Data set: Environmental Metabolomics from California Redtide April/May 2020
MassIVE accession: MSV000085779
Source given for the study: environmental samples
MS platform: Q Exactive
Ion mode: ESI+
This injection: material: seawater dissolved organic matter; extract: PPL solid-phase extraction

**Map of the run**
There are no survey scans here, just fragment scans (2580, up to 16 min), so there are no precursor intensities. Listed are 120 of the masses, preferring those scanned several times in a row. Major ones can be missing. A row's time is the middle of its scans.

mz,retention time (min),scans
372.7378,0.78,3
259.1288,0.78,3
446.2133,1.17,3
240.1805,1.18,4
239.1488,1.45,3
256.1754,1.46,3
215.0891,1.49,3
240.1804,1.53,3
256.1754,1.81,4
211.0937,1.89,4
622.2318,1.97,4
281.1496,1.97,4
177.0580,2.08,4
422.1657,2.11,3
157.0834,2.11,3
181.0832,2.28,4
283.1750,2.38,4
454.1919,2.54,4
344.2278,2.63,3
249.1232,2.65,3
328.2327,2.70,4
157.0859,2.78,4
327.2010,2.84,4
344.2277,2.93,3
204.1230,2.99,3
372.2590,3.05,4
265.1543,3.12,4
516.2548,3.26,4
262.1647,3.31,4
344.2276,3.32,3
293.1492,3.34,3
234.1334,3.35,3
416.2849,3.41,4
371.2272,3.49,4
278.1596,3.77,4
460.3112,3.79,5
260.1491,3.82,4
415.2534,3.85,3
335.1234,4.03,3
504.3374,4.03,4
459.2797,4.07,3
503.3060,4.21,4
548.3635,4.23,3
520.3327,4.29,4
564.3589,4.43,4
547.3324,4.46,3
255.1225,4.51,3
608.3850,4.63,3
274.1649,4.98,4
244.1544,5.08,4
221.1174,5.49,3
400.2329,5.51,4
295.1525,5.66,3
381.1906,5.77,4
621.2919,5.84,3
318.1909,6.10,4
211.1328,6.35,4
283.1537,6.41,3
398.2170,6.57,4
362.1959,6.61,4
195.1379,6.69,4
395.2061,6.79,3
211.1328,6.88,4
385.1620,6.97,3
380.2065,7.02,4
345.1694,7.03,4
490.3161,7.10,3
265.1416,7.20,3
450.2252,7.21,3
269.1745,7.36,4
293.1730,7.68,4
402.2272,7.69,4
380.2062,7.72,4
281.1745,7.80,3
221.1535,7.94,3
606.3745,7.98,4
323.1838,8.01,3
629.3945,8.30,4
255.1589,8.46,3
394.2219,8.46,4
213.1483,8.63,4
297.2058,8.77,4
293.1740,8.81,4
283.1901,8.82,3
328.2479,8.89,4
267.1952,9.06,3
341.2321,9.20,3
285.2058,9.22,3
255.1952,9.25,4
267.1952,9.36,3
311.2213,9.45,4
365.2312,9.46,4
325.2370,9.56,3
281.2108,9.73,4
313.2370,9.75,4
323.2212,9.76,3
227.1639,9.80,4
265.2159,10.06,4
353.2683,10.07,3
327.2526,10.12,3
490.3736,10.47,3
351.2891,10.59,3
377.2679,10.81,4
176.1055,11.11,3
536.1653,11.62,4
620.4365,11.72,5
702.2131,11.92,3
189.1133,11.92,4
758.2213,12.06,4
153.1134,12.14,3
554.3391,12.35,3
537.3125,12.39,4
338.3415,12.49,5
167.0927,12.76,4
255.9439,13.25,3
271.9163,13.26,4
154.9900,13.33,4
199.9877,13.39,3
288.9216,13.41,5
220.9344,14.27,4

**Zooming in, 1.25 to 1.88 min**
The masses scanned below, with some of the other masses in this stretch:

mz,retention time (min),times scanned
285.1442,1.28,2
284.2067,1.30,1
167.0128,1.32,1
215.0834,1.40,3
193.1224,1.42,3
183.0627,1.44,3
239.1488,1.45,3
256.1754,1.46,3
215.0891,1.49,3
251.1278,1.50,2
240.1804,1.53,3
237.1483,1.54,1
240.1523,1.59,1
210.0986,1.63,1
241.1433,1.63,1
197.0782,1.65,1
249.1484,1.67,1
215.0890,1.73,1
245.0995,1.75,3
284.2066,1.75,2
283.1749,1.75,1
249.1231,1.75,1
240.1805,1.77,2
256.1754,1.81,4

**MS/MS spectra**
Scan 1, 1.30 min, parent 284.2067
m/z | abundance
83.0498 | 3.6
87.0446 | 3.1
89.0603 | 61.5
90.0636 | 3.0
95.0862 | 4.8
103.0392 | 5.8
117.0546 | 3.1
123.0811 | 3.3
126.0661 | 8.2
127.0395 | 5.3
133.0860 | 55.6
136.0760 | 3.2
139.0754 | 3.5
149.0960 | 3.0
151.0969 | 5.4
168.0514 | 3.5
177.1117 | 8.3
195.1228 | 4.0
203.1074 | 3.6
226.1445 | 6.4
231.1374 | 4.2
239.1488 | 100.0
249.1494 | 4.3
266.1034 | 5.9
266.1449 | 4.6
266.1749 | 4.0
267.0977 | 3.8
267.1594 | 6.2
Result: Likely formula C12H26O6 ([M+NH4]+, ion C12H30NO6+). (p = 0.88). Likely class: Organooxygen compounds.
Ranked candidates for C12H26O6 [M+NH4]+:
- 3,6,9,12,15-Pentaoxaheptadecan-1-ol, CCOCCOCCOCCOCCOCCO 0.41
- something else 0.59
Peak assignments:
- 89.0603 C4H9O2+
- 95.0862 C7H11+
- 103.0392 C4H7O3+
- 127.0395 C6H7O3+
- 151.0969 C6H15O4+ (loss of C6H15NO2)
- 195.1228 C8H19O5+ (loss of C4H11NO)
- 239.1488 C10H23O6+ (loss of C2H7N)

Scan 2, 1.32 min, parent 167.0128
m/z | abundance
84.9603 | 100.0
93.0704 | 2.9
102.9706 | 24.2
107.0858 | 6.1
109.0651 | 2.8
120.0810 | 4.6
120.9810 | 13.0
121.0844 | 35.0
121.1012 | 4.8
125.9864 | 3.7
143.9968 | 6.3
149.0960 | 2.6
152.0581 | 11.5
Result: Reads as inorganic or metal-containing ion. A better scan would help confirm this. (p = 0.78)

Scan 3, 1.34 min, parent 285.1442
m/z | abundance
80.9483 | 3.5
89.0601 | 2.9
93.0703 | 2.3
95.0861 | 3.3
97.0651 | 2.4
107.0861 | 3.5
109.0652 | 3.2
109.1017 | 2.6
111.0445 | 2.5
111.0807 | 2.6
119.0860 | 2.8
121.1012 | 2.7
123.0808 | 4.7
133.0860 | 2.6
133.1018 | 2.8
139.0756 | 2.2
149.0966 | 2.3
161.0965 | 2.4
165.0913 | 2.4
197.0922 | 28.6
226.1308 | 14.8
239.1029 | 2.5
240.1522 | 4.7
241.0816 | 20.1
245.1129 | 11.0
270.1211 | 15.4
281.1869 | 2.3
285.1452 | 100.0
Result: Likely Palythene, CC=CNC1=C(OC)C(=NCC(=O)O)CC(O)(CO)C1 (C13H20N2O5, [M+H]+). (p = 0.71). Likely class: Carboxylic acids and derivatives.
Ranked candidates for C13H20N2O5 [M+H]+:
- Palythene, CC=CNC1=C(OC)C(=NCC(=O)O)CC(O)(CO)C1 0.71
- something else 0.29
Peak assignments:
- 89.0601 C4H9O2+ (loss of C9H12N2O3)
- 93.0703 C7H9+ (loss of C6H12N2O5)
- 95.0861 C7H11+ (loss of C6H10N2O5)
- 97.0651 C6H9O+ (loss of C7H12N2O4)
- 107.0861 C8H11+ (loss of C5H10N2O5)
- 109.0652 C7H9O+ (loss of C6H12N2O4)
- 109.1017 C8H13+ (loss of C5H8N2O5)
- 111.0445 C6H7O2+ (loss of C7H14N2O3)
- 111.0807 C7H11O+ (loss of C6H10N2O4)
- 119.0860 C9H11+ (loss of C4H10N2O5)
- 139.0756 C8H11O2+ (loss of C5H10N2O3)
- 149.0966 C10H13O+ (loss of C3H8N2O4)
- 161.0965 C11H13O+ (loss of C2H8N2O4)
- 165.0913 C10H13O2+ (loss of C3H8N2O3)
- 197.0922 C9H13N2O3+ (loss of C4H8O2)
- 226.1308 C11H18N2O3+•
- 239.1029 C11H15N2O4+ (loss of C2H6O)
- 241.0816 C10H13N2O5+ (loss of C3H8)
- 245.1129 C10H17N2O5+ (loss of C3H4)
- 270.1211 C12H18N2O5+•
- 285.1452 precursor

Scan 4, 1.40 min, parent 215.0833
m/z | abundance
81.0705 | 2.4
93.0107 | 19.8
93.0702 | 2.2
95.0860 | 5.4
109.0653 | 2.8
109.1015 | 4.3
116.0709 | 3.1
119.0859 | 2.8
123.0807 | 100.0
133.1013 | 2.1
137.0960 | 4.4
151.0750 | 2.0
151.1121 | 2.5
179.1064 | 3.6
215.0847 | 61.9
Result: Low-mass fragments fit 95.0860 C7H11+. Formula candidates: C11H16ClO2+ 0.41. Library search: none.

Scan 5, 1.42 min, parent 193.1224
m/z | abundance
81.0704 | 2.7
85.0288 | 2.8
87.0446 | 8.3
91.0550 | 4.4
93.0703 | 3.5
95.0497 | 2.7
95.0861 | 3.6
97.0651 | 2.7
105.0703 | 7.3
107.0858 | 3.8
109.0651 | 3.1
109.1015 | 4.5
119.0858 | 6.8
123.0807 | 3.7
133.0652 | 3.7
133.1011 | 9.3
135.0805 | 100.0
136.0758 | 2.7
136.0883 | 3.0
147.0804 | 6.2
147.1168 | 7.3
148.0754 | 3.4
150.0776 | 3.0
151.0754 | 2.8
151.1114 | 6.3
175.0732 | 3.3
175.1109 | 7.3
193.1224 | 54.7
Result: Ion formula C12H17O2+; adduct and structure open. (p = 1.00).
Peak assignments:
- 87.0446 C4H7O2+ (loss of C8H10)
- 91.0550 C7H7+ (loss of C5H10O2)
- 105.0703 C8H9+ (loss of C4H8O2)
- 109.1015 C8H13+ (loss of C4H4O2)
- 119.0858 C9H11+ (loss of C3H6O2)
- 147.0804 C10H11O+ (loss of C2H6O)
- 147.1168 C11H15+ (loss of CH2O2)
- 151.1114 C10H15O+ (loss of C2H2O)
- 193.1224 precursor

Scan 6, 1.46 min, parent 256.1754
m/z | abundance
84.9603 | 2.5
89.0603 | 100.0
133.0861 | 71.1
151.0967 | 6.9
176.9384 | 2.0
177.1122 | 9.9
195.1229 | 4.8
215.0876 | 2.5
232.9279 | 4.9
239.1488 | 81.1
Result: [M+NH4]+ of C10H22O6: pentaethylene glycol, OCCOCCOCCOCCOCCO. (p = 0.91). Likely class: Organooxygen compounds.
Ranked candidates for C10H22O6 [M+NH4]+:
- pentaethylene glycol, OCCOCCOCCOCCOCCO 0.91
- something else 0.09
Peak assignments:
- 89.0603 C4H9O2+ (*CCOCCO)
- 151.0967 C6H15O4+ (*OCCOCCOCCO)
- 177.1122 C8H17O4+ (*CCOCCOCCOCCO)
- 195.1229 C8H19O5+ (*OCCOCCOCCOCCO)
- 239.1488 C10H23O6+ (loss of NH3)

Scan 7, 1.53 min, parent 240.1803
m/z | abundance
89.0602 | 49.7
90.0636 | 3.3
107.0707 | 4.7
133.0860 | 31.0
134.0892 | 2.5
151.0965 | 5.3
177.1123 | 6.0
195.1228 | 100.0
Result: Likely 3,6,9,12-Tetraoxatetradecan-1-ol, CCOCCOCCOCCOCCO (C10H22O5, [M+NH4]+). (p = 0.73).
Ranked candidates for C10H22O5 [M+NH4]+:
- 3,6,9,12-Tetraoxatetradecan-1-ol, CCOCCOCCOCCOCCO 0.73
- something else 0.27
Peak assignments:
- 89.0602 C4H9O2+
- 107.0707 C4H11O3+ (*OCCOCCO)
- 151.0965 C6H15O4+ (*OCCOCCOCCO)
- 177.1123 C8H17O4+
- 195.1228 C8H19O5+ (loss of C2H7N)

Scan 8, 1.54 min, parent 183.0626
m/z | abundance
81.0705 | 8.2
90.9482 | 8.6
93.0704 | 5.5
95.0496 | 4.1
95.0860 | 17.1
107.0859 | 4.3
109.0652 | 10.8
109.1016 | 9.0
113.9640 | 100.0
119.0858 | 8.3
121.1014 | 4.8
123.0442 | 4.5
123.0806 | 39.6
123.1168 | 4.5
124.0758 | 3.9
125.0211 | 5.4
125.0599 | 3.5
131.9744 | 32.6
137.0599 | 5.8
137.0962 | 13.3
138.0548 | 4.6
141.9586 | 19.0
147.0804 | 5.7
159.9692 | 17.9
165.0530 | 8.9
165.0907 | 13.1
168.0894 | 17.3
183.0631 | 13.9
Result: Likely formula C7H12O4 ([M+Na]+, ion C7H12NaO4+). Much of the strong signal is not assigned to this ion.

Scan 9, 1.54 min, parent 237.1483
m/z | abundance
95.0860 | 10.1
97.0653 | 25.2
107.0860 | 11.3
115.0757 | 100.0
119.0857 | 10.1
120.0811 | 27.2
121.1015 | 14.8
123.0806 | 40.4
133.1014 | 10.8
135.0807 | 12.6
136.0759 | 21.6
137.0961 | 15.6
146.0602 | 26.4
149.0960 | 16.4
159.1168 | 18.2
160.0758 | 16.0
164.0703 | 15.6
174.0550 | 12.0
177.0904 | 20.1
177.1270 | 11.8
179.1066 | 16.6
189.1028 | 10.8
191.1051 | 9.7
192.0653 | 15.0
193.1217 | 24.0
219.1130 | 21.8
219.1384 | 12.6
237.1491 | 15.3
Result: Mass differences fit H2O to 219.1384, C2H4O2 to 177.1270. Formula candidates: C14H21O3+ 0.89. If C14H21O3+: assigned ions: 219.1384 C14H19O2+, 179.1066 C11H15O2+, 177.1270 C12H17O+, 159.1168 C12H15+, 149.0960 C10H13O+, 119.0857 C9H11+, 115.0757 C6H11O2+, 107.0860 C8H11+, 97.0653 C6H9O+, 95.0860 C7H11+. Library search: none.

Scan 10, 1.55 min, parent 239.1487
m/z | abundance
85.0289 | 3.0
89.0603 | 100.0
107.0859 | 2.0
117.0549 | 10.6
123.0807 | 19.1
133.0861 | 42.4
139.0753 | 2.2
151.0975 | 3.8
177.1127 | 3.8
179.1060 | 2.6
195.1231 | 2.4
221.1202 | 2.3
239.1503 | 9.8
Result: Appears at about the same time as scan 6, and the two masses fit one molecule, C10H22O6, as [M+NH4]+ there and [M+H]+ here. So this ion is probably C10H23O6+.
Peak assignments:
- 89.0603 C4H9O2+ (loss of C6H14O4)
- 117.0549 C5H9O3+
- 239.1503 precursor

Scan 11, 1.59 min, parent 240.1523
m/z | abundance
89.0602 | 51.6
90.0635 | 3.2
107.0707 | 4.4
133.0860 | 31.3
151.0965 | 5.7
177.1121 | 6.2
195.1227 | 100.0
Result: Likely pentaethylene glycol, OCCOCCOCCOCCOCCO (C10H22O6, [M+H]+). (p = 0.83) Likely class: Organooxygen compounds. The selected precursor is its M+1 isotope peak.

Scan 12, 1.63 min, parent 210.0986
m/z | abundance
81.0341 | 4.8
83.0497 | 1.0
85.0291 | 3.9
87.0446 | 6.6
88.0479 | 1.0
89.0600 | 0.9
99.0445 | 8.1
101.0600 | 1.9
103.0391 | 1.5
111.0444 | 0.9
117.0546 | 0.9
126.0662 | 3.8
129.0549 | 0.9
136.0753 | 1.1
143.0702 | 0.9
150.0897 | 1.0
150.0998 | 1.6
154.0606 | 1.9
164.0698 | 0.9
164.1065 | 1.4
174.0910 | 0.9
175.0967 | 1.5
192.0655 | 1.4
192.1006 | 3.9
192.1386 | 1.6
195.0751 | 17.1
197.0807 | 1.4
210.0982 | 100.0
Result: Likely formula C8H11N5O2 ([M+H]+, ion C8H12N5O2+). (p = 0.92).
Peak assignments:
- 81.0341 C5H5O+ (loss of C3H7N5O)
- 83.0497 C5H7O+ (loss of C3H5N5O)
- 85.0291 C4H5O2+ (loss of C4H7N5)
- 87.0446 C4H7O2+ (loss of C4H5N5)
- 99.0445 C5H7O2+ (loss of C3H5N5)
- 101.0600 C5H9O2+ (loss of C3H3N5)
- 126.0662 C5H8N3O+ (loss of C3H4N2O)
- 154.0606 C6H8N3O2+ (loss of C2H4N2)
- 195.0751 C7H9N5O2+•
- 210.0982 precursor

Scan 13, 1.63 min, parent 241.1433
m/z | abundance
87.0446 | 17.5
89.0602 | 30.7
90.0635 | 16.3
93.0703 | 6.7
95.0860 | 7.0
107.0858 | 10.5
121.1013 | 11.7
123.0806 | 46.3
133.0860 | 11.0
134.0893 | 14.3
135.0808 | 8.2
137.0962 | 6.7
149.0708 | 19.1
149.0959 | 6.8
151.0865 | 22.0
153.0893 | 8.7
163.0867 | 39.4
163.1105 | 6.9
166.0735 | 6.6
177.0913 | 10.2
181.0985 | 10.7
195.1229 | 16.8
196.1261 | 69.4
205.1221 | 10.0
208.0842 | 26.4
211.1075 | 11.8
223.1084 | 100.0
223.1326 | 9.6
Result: Likely formula C13H20O4 ([M+H]+, ion C13H21O4+). Much of the strong signal is not assigned to this ion.

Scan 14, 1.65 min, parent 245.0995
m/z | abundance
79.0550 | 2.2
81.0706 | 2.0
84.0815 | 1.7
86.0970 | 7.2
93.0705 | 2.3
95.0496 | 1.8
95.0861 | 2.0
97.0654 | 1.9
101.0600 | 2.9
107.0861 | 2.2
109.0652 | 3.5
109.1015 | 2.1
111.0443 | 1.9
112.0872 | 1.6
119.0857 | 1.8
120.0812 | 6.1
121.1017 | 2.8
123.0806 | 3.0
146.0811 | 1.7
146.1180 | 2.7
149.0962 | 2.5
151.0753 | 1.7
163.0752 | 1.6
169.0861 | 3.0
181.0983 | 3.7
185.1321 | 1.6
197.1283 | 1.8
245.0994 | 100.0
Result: Low-mass fragments fit 120.0812 C8H10N+, 119.0857 C9H11+, 112.0872 C5H10N3+, 109.0652 C7H9O+, 107.0861 C8H11+, 101.0600 C5H9O2+, 95.0861 C7H11+, 95.0496 C6H7O+, 93.0705 C7H9+, 86.0970 C5H12N+, 81.0706 C6H9+, 79.0550 C6H7+. No confident formula. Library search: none.

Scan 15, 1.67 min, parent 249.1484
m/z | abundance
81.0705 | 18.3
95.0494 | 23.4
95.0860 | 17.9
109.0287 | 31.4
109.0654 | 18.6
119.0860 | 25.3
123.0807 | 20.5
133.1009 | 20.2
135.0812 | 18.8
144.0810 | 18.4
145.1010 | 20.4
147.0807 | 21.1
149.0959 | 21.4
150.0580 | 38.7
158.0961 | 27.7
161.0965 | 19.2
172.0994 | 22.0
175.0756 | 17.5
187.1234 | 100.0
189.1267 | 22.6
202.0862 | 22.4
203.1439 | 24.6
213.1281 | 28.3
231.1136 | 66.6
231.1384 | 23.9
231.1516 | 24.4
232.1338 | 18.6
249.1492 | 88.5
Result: Ion formula C15H21O3+; adduct and structure open. (p = 0.99).
Peak assignments:
- 81.0705 C6H9+ (loss of C9H12O3)
- 95.0494 C6H7O+ (loss of C9H14O2)
- 95.0860 C7H11+ (loss of C8H10O3)
- 109.0287 C6H5O2+ (loss of C9H16O)
- 109.0654 C7H9O+ (loss of C8H12O2)
- 119.0860 C9H11+ (loss of C6H10O3)
- 147.0807 C10H11O+ (loss of C5H10O2)
- 149.0959 C10H13O+ (loss of C5H8O2)
- 161.0965 C11H13O+ (loss of C4H8O2)
- 175.0756 C11H11O2+ (loss of C4H10O)
- 203.1439 C14H19O+ (loss of CH2O2)
- 213.1281 C15H17O+ (loss of 2 H2O)
- 231.1384 C15H19O2+ (loss of H2O)
- 249.1492 precursor

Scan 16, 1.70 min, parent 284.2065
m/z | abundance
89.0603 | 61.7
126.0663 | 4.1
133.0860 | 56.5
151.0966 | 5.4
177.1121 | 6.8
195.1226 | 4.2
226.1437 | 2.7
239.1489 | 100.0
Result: Tentatively 3,6,9,12,15-Pentaoxaheptadecan-1-ol, CCOCCOCCOCCOCCOCCO (C12H26O6, [M+NH4]+). (p = 0.54). Likely class: Organooxygen compounds.
Ranked candidates for C12H26O6 [M+NH4]+:
- 3,6,9,12,15-Pentaoxaheptadecan-1-ol, CCOCCOCCOCCOCCOCCO 0.54
- something else 0.46
Peak assignments:
- 89.0603 C4H9O2+
- 151.0966 C6H15O4+ (loss of C6H15NO2)
- 195.1226 C8H19O5+ (loss of C4H11NO)
- 239.1489 C10H23O6+ (loss of C2H7N)

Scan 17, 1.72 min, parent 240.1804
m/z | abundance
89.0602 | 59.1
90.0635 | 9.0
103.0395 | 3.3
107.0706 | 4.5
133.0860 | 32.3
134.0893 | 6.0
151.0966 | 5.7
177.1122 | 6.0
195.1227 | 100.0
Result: Likely 3,6,9,12-Tetraoxatetradecan-1-ol, CCOCCOCCOCCOCCO (C10H22O5, [M+NH4]+). (p = 0.73). Likely class: Organooxygen compounds.
Ranked candidates for C10H22O5 [M+NH4]+:
- 3,6,9,12-Tetraoxatetradecan-1-ol, CCOCCOCCOCCOCCO 0.73
- something else 0.27
Peak assignments:
- 89.0602 C4H9O2+
- 107.0706 C4H11O3+ (*OCCOCCO)
- 151.0966 C6H15O4+ (*OCCOCCOCCO)
- 177.1122 C8H17O4+
- 195.1227 C8H19O5+ (loss of C2H7N)

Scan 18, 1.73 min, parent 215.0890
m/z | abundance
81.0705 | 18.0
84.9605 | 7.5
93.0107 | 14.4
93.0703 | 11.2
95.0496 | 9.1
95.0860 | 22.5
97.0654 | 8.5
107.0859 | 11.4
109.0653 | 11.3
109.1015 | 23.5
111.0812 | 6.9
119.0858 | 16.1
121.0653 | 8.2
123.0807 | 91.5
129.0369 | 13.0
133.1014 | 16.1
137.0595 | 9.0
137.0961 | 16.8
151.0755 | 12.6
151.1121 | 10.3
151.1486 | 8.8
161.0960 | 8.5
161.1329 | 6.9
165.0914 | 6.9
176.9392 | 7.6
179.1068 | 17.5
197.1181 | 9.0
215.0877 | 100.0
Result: No confident formula. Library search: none.

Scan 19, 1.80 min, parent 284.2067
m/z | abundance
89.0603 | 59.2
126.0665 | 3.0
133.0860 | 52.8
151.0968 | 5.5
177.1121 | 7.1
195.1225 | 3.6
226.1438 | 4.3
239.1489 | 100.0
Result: Tentatively 3,6,9,12,15-Pentaoxaheptadecan-1-ol, CCOCCOCCOCCOCCOCCO (C12H26O6, [M+NH4]+). (p = 0.54). Likely class: Organooxygen compounds.
Ranked candidates for C12H26O6 [M+NH4]+:
- 3,6,9,12,15-Pentaoxaheptadecan-1-ol, CCOCCOCCOCCOCCOCCO 0.54
- something else 0.46
Peak assignments:
- 89.0603 C4H9O2+
- 151.0968 C6H15O4+ (loss of C6H15NO2)
- 239.1489 C10H23O6+ (loss of C2H7N)

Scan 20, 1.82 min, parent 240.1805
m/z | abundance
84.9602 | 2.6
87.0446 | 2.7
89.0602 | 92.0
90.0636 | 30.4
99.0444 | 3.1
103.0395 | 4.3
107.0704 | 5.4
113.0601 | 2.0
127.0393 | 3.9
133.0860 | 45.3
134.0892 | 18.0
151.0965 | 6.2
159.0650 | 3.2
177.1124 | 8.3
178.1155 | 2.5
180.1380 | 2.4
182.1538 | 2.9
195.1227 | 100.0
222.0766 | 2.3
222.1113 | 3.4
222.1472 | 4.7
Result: Likely 3,6,9,12-Tetraoxatetradecan-1-ol, CCOCCOCCOCCOCCO (C10H22O5, [M+NH4]+). (p = 0.74).
Ranked candidates for C10H22O5 [M+NH4]+:
- 3,6,9,12-Tetraoxatetradecan-1-ol, CCOCCOCCOCCOCCO 0.74
- something else 0.26
Peak assignments:
- 89.0602 C4H9O2+
- 103.0395 C4H7O3+
- 107.0704 C4H11O3+ (*OCCOCCO)
- 151.0965 C6H15O4+ (*OCCOCCOCCO)
- 177.1124 C8H17O4+
- 195.1227 C8H19O5+ (loss of C2H7N)

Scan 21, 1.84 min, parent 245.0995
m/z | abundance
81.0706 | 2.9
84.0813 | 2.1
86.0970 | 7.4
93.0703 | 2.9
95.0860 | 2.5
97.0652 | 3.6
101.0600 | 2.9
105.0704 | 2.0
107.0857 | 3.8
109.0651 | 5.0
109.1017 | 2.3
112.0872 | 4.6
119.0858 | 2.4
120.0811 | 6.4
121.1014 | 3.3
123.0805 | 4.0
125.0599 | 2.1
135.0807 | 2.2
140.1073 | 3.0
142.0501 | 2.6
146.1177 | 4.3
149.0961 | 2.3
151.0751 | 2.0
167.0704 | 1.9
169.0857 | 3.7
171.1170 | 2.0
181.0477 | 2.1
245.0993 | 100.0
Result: Low-mass fragments fit 171.1170 C13H15+, 140.1073 C8H14NO+, 120.0811 C8H10N+, 119.0858 C9H11+, 112.0872 C5H10N3+, 109.0651 C7H9O+, 107.0857 C8H11+, 105.0704 C8H9+, 101.0600 C5H9O2+, 95.0860 C7H11+, 93.0703 C7H9+, 86.0970 C5H12N+, 84.0813 C5H10N+, 81.0706 C6H9+. No confident formula. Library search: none.

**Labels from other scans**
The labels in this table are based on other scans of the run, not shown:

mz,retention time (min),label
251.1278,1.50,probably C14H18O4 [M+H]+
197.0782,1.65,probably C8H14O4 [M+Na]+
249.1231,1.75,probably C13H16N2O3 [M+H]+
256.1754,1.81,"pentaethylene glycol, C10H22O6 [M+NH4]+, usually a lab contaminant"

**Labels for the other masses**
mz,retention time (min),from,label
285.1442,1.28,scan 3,"likely Palythene, C13H20N2O5 [M+H]+"
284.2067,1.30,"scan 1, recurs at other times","probably C12H26O6 [M+NH4]+ (perhaps background, or a peak's tail)"
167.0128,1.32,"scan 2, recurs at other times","probably an inorganic or metal-containing ion (perhaps background, or a peak's tail)"
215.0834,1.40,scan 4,unknown
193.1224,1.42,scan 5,C12H17O2+
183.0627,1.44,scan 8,probably C7H12O4 [M+Na]+ (the spectrum may be mixed)
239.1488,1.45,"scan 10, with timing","probably [M+H]+ of the molecule that gives 256.1754 (pentaethylene glycol), usually a lab contaminant"
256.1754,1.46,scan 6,"pentaethylene glycol, C10H22O6 [M+NH4]+, usually a lab contaminant"
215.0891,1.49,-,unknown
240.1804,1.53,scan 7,"likely 3,6,9,12-Tetraoxatetradecan-1-ol, C10H22O5 [M+NH4]+, usually a lab contaminant"
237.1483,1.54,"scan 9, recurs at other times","unknown (perhaps background, or a peak's tail)"
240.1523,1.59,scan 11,perhaps an isotope peak of C10H23O6+
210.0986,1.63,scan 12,probably C8H11N5O2 [M+H]+
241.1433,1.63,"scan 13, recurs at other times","probably C13H20O4 [M+H]+ (the spectrum may be mixed) (perhaps background, or a peak's tail)"
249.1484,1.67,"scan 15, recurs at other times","C15H21O3+ (perhaps background, or a peak's tail)"
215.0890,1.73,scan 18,unknown
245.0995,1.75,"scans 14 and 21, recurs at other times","unknown (perhaps background, or a peak's tail)"
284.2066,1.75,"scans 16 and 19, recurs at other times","tentatively 3,6,9,12,15-Pentaoxaheptadecan-1-ol, C12H26O6 [M+NH4]+, usually a lab contaminant (perhaps background, or a peak's tail)"
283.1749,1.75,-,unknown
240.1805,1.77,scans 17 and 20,"likely 3,6,9,12-Tetraoxatetradecan-1-ol, C10H22O5 [M+NH4]+, usually a lab contaminant"

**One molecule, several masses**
- At 1.46 min, 2 masses probably come from one molecule, pentaethylene glycol (C10H22O6), usually a lab contaminant: 256.1754 [M+NH4]+ and 239.1488 [M+H]+.